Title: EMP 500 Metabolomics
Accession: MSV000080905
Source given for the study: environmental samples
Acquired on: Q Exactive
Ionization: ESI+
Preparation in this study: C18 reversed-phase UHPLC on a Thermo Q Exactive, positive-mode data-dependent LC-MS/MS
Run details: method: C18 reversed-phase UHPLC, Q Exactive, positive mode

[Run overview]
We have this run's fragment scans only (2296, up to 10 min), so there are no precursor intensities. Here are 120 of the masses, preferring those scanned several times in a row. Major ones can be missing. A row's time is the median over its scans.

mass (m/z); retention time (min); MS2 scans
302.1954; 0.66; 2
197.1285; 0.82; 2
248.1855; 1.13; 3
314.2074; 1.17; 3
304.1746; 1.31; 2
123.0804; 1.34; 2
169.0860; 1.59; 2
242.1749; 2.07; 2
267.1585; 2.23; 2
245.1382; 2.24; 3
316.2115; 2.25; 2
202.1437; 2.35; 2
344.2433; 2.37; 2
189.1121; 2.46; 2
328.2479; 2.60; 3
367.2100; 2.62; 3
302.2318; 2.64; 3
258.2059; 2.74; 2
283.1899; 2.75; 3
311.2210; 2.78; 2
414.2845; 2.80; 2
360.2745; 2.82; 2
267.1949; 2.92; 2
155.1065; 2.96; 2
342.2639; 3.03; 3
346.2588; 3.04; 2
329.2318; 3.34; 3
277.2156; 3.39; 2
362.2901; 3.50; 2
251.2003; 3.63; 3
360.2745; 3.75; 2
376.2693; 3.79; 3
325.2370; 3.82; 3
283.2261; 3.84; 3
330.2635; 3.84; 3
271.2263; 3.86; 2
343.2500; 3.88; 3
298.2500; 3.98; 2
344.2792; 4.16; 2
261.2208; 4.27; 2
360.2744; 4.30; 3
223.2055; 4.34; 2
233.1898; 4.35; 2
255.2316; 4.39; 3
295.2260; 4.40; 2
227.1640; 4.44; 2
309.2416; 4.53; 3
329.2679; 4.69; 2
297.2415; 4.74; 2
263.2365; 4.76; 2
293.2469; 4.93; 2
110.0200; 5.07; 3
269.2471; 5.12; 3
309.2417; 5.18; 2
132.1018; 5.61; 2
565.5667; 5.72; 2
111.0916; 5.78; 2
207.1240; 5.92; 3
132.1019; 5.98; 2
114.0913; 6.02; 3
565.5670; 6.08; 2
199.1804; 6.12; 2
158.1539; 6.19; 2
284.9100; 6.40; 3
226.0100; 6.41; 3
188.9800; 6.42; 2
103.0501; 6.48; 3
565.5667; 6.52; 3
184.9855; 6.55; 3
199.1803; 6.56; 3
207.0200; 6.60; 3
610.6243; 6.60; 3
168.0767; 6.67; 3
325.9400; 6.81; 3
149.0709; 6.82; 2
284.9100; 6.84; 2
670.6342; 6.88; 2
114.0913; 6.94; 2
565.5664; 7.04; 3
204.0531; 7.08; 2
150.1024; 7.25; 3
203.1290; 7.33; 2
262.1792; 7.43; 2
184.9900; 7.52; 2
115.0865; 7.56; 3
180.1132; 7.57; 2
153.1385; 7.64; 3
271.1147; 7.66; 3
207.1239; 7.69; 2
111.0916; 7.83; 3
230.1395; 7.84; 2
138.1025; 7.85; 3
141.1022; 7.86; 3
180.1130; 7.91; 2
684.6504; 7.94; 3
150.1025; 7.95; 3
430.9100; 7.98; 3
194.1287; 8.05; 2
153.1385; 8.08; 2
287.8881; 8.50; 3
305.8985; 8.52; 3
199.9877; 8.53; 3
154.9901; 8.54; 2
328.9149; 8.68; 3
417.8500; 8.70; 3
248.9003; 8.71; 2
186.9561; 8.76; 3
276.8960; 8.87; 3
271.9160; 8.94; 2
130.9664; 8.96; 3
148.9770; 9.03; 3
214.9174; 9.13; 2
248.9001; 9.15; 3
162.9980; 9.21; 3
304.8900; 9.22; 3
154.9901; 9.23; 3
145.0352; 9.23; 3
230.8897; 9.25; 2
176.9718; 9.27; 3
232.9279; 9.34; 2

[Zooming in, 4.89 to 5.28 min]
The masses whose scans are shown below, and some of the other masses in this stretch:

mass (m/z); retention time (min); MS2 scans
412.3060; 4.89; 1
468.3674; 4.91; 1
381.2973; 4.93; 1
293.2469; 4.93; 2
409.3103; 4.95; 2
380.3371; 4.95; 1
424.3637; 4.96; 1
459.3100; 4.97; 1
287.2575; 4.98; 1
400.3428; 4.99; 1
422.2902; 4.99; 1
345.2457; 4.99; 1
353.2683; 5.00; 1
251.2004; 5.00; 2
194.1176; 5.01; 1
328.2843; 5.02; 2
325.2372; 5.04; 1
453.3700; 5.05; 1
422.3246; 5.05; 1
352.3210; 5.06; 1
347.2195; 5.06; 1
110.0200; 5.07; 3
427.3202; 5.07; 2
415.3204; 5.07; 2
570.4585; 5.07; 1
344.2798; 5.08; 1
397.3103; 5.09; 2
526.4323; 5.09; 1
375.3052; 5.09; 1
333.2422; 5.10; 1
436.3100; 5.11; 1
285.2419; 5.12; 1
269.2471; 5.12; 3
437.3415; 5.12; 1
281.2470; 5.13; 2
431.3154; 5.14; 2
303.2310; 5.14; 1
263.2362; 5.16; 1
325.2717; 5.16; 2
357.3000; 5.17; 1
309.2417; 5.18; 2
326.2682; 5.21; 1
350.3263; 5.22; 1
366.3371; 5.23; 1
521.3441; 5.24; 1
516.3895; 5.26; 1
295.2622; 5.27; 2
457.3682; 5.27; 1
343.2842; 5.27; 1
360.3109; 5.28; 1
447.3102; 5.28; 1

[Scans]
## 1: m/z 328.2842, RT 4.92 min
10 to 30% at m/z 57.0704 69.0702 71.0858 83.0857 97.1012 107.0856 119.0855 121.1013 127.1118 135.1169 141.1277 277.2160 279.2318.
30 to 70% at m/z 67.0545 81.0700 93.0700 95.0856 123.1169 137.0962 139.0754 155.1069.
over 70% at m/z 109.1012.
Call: Likely formula C19H34O3 ([M+NH4]+, ion C19H38NO3+). Confidence 0.92.

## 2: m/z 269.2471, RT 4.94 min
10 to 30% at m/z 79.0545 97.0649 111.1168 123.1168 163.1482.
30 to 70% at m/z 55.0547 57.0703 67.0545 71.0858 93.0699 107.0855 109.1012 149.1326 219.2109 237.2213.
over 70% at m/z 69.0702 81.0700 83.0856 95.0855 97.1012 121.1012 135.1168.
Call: Composition C17H33O2+; not identified further. Confidence 1.00. Likely class: Fatty Acyls.
Possible structures for C17H34O3 [M+H-H2O]+ (probability): methyl 7-hydroxyhexadecanoate, CCCCCCCCCC(O)CCCCCC(=O)OC: 0.07; methyl 10-hydroxyhexadecanoate, CCCCCCC(O)CCCCCCCCC(=O)OC: 0.07; methyl 8-hydroxyhexadecanoate, CCCCCCCCC(O)CCCCCCC(=O)OC: 0.06; methyl 6-hydroxyhexadecanoate, CCCCCCCCCCC(O)CCCCC(=O)OC: 0.05; methyl 9-hydroxyhexadecanoate, CCCCCCCC(O)CCCCCCCC(=O)OC: 0.03; none of these: 0.72

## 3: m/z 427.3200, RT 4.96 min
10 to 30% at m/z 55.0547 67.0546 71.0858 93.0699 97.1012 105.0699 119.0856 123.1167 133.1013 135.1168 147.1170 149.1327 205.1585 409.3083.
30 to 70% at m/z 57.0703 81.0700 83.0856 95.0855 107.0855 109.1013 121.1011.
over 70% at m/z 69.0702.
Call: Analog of Ergosterol peroxide (CC(C)C(C)C=CC(C)C1CCC2C1(C)CCC1C23C=CC2(CC(O)CCC12C)OO3); mass difference -2.0157, -H2. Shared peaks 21, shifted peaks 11. Likely C28H42O3, observed as [M+H]+. The scaffold is a hypothesis.

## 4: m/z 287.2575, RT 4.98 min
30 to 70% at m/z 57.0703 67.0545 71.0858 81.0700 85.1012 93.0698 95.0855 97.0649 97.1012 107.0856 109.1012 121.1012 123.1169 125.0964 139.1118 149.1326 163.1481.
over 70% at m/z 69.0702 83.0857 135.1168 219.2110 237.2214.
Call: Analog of 16-hydroxypalmitic acid (O=C(O)CCCCCCCCCCCCCCCO); mass difference +14.0157, +CH2. 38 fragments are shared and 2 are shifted. Likely C17H34O3, observed as [M+H]+. Most simply one more CH2 (methylated form or homolog), position undetermined.

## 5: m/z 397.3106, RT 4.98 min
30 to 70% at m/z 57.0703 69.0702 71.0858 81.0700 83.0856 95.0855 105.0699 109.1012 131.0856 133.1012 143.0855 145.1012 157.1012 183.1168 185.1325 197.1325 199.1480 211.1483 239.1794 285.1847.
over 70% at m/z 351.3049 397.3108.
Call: Composition C27H41O2+; not identified further. Confidence 1.00.

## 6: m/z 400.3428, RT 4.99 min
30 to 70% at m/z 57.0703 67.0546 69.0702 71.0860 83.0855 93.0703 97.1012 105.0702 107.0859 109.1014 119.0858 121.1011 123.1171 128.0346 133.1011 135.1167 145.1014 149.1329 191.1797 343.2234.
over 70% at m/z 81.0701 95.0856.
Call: Composition C23H46NO4+; not identified further. Confidence 1.00.

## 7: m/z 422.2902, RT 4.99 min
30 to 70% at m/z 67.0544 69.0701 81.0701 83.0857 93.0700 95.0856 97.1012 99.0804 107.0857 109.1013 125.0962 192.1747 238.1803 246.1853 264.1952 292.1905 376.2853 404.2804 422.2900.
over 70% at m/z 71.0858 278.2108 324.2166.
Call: Composition C24H40NO5+; not identified further. Confidence 0.97.

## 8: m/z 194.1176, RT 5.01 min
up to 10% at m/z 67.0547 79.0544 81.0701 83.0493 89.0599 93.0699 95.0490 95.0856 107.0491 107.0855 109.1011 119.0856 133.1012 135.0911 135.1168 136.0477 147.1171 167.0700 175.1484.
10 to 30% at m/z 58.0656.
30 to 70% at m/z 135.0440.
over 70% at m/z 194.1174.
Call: Composition C11H16NO2+; not identified further. Confidence 1.00.

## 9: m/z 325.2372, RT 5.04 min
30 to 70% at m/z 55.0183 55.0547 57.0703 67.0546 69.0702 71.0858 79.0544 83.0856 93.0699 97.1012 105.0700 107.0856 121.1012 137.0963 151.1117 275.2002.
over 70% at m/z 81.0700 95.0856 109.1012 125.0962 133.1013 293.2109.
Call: Level 3: related to FA 18:3;O, with +CH2O (+30.0106 Da). (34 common, 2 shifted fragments) So [M+H]+ of C19H32O4. The formula is firmer than the structure.

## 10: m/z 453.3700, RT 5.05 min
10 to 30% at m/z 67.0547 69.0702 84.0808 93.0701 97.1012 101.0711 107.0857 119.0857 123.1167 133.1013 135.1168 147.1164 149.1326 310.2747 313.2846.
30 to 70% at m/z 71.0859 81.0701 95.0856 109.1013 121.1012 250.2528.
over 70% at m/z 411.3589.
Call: Ranked ion formulas (unconfirmed): C26H49N2O4+ 0.27. Precursor loses C2H2O to 411.3589. Low-mass fragments fit 109.1013 C8H13+, 95.0856 C7H11+, 93.0701 C7H9+, 81.0701 C6H9+, 71.0859 C5H11+.

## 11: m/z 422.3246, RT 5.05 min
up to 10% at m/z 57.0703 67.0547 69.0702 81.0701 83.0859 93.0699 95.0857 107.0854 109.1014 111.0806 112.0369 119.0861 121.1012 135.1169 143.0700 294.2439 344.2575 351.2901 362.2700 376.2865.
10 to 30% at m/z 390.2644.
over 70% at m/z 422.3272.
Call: Low-mass fragments fit 109.1014 C8H13+, 95.0857 C7H11+, 81.0701 C6H9+, 69.0702 C5H9+, 57.0703 C4H9+.

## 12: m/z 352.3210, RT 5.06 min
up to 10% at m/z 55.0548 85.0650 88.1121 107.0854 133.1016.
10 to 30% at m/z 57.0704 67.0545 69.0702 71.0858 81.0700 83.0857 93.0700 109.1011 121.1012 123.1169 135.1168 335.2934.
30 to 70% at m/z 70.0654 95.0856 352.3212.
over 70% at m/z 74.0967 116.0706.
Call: Composition C22H42NO2+; not identified further. Confidence 0.99.

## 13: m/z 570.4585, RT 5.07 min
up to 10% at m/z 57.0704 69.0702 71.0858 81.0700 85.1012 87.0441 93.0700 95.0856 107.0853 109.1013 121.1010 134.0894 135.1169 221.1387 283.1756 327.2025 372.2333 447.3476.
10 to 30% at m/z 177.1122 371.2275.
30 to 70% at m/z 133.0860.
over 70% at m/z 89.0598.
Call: Likely formula C29H60O9 ([M+NH4]+, ion C29H64NO9+). Confidence 0.95. Likely class: Organooxygen compounds.
Possible structures for C29H60O9 [M+NH4]+ (probability): CCCCCCCCCCCC(C)OCCOCCOCCOCCOCCOCCOCCOCCO: 0.26; CCCCCCCCCCCCCOCCOCCOCCOCCOCCOCCOCCOCCO: 0.14; CCCCCCCCCCC(CC)OCCOCCOCCOCCOCCOCCOCCOCCO (in silico): 0.04; CCCCCCC(CCCCCC)OCCOCCOCCOCCOCCOCCOCCOCCO (in silico): 0.03; none of these: 0.53

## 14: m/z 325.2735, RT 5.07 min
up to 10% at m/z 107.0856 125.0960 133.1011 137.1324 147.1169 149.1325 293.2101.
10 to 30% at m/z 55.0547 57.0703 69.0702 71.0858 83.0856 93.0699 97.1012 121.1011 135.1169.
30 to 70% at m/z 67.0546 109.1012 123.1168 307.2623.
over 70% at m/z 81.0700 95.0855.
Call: Composition C20H37O3+; not identified further. Confidence 1.00.

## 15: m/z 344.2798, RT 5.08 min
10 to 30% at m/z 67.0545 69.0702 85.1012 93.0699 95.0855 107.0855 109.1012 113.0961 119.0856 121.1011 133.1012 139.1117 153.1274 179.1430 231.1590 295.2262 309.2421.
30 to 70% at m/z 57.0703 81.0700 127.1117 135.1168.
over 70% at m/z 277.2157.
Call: Composition C19H38NO4+; not identified further. Confidence 0.99.

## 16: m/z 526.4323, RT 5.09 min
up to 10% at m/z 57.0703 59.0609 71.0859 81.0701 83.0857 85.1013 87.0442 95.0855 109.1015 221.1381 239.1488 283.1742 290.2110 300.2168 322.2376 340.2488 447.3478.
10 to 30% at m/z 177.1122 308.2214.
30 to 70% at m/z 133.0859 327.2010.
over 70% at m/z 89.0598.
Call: Likely formula C27H56O8 ([M+NH4]+, ion C27H60NO8+). Confidence 0.96. Likely class: Organooxygen compounds.
Possible structures for C27H56O8 [M+NH4]+ (probability): CCCCCCCCCCCCCOCCOCCOCCOCCOCCOCCOCCO: 0.19; CCCCCCCCCCCC(C)OCCOCCOCCOCCOCCOCCOCCO (in silico): 0.10; none of these: 0.71

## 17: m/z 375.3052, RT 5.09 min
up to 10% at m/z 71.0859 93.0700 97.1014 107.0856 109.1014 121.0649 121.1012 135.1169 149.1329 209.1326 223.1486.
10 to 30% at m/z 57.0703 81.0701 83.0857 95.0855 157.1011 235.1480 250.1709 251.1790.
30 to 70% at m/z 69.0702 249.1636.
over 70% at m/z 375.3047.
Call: Composition C28H39+; not identified further. Confidence 1.00.

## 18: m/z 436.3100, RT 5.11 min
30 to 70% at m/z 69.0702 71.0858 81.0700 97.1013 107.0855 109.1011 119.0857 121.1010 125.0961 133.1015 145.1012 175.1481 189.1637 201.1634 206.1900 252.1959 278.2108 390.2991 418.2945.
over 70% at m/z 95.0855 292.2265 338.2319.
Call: Low-mass fragments fit 125.0961 C8H13O+, 109.1011 C8H13+, 95.0855 C7H11+, 81.0700 C6H9+, 71.0858 C5H11+.

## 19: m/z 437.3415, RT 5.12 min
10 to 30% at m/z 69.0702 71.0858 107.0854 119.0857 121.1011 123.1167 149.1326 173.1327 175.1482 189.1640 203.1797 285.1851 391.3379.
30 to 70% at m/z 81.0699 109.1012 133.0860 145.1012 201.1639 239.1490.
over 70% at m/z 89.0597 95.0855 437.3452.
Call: Precursor loses CH2O2 to 391.3379. Low-mass fragments fit 145.1012 C11H13+, 133.0860 C6H13O3+, 95.0855 C7H11+, 89.0597 C4H9O2+, 81.0699 C6H9+.

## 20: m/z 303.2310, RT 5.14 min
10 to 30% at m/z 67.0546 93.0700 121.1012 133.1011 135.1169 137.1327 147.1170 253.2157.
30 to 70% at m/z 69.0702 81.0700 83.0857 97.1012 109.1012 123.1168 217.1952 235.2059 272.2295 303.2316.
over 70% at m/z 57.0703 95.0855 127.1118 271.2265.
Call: Composition C20H31O2+; not identified further. Confidence 1.00.

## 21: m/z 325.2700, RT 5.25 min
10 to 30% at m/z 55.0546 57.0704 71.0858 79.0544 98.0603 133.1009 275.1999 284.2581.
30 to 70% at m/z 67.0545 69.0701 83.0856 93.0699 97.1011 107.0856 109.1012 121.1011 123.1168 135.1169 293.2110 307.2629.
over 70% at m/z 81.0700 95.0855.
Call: Low-mass fragments fit 109.1012 C8H13+, 95.0855 C7H11+, 83.0856 C6H11+, 81.0700 C6H9+, 67.0545 C5H7+.

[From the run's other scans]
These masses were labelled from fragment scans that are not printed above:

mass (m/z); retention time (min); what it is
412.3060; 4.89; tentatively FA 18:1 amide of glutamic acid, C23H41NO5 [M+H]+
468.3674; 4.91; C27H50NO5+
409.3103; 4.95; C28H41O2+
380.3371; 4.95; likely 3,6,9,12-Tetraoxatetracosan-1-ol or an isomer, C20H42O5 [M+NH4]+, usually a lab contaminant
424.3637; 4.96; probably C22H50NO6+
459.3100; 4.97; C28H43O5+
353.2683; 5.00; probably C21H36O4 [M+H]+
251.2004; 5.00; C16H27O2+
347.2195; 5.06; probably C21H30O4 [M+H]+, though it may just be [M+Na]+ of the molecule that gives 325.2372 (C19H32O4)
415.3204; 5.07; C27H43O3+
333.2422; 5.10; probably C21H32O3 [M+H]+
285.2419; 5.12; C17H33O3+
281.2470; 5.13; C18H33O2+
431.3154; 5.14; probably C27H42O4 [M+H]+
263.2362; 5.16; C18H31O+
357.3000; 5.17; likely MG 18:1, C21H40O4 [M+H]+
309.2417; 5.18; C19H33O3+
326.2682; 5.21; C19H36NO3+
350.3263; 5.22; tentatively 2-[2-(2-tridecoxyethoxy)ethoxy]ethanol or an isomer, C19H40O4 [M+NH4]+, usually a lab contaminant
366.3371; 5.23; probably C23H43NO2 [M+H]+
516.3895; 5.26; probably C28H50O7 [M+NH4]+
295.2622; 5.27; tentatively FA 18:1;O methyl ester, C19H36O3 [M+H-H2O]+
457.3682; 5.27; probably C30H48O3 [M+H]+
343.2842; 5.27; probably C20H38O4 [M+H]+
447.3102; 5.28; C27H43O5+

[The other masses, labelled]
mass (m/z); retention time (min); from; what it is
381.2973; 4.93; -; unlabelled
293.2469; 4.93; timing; probably [M+H-H2O]+ of the molecule that gives 328.2843 (C19H34O3)
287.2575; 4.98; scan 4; probably C17H34O3 [M+H]+
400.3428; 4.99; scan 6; C23H46NO4+
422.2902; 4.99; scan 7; C24H40NO5+
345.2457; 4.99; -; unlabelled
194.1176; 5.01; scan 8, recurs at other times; C11H16NO2+ (perhaps background, or a peak's tail)
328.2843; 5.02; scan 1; probably C19H34O3 [M+NH4]+
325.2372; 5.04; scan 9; probably C19H32O4 [M+H]+
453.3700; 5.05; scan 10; unlabelled
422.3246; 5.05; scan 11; unlabelled
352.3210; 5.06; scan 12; C22H42NO2+
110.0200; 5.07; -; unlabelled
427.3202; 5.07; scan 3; probably C28H42O3 [M+H]+
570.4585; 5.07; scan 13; probably C29H60O9 [M+NH4]+
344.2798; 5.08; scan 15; C19H38NO4+
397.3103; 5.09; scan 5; C27H41O2+
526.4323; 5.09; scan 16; probably C27H56O8 [M+NH4]+
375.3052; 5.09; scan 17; C28H39+
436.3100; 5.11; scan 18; unlabelled
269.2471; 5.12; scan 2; C17H33O2+
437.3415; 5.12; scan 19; unlabelled
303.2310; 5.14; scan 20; C20H31O2+
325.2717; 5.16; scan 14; C20H37O3+
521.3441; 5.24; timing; probably [M+Na]+ of the molecule that gives 516.3895 (C28H50O7)
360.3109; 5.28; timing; probably [M+NH4]+ of the molecule that gives 343.2842 (C20H38O4)

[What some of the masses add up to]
- At 5.02 min, 2 masses probably come from one molecule, C19H34O3: 328.2843 [M+NH4]+ and 293.2469 [M+H-H2O]+.
- At 5.26 min, 2 masses probably come from one molecule, C28H50O7: 516.3895 [M+NH4]+ and 521.3441 [M+Na]+.
- At 5.27 min, 2 masses probably come from one molecule, C20H38O4: 343.2842 [M+H]+ and 360.3109 [M+NH4]+.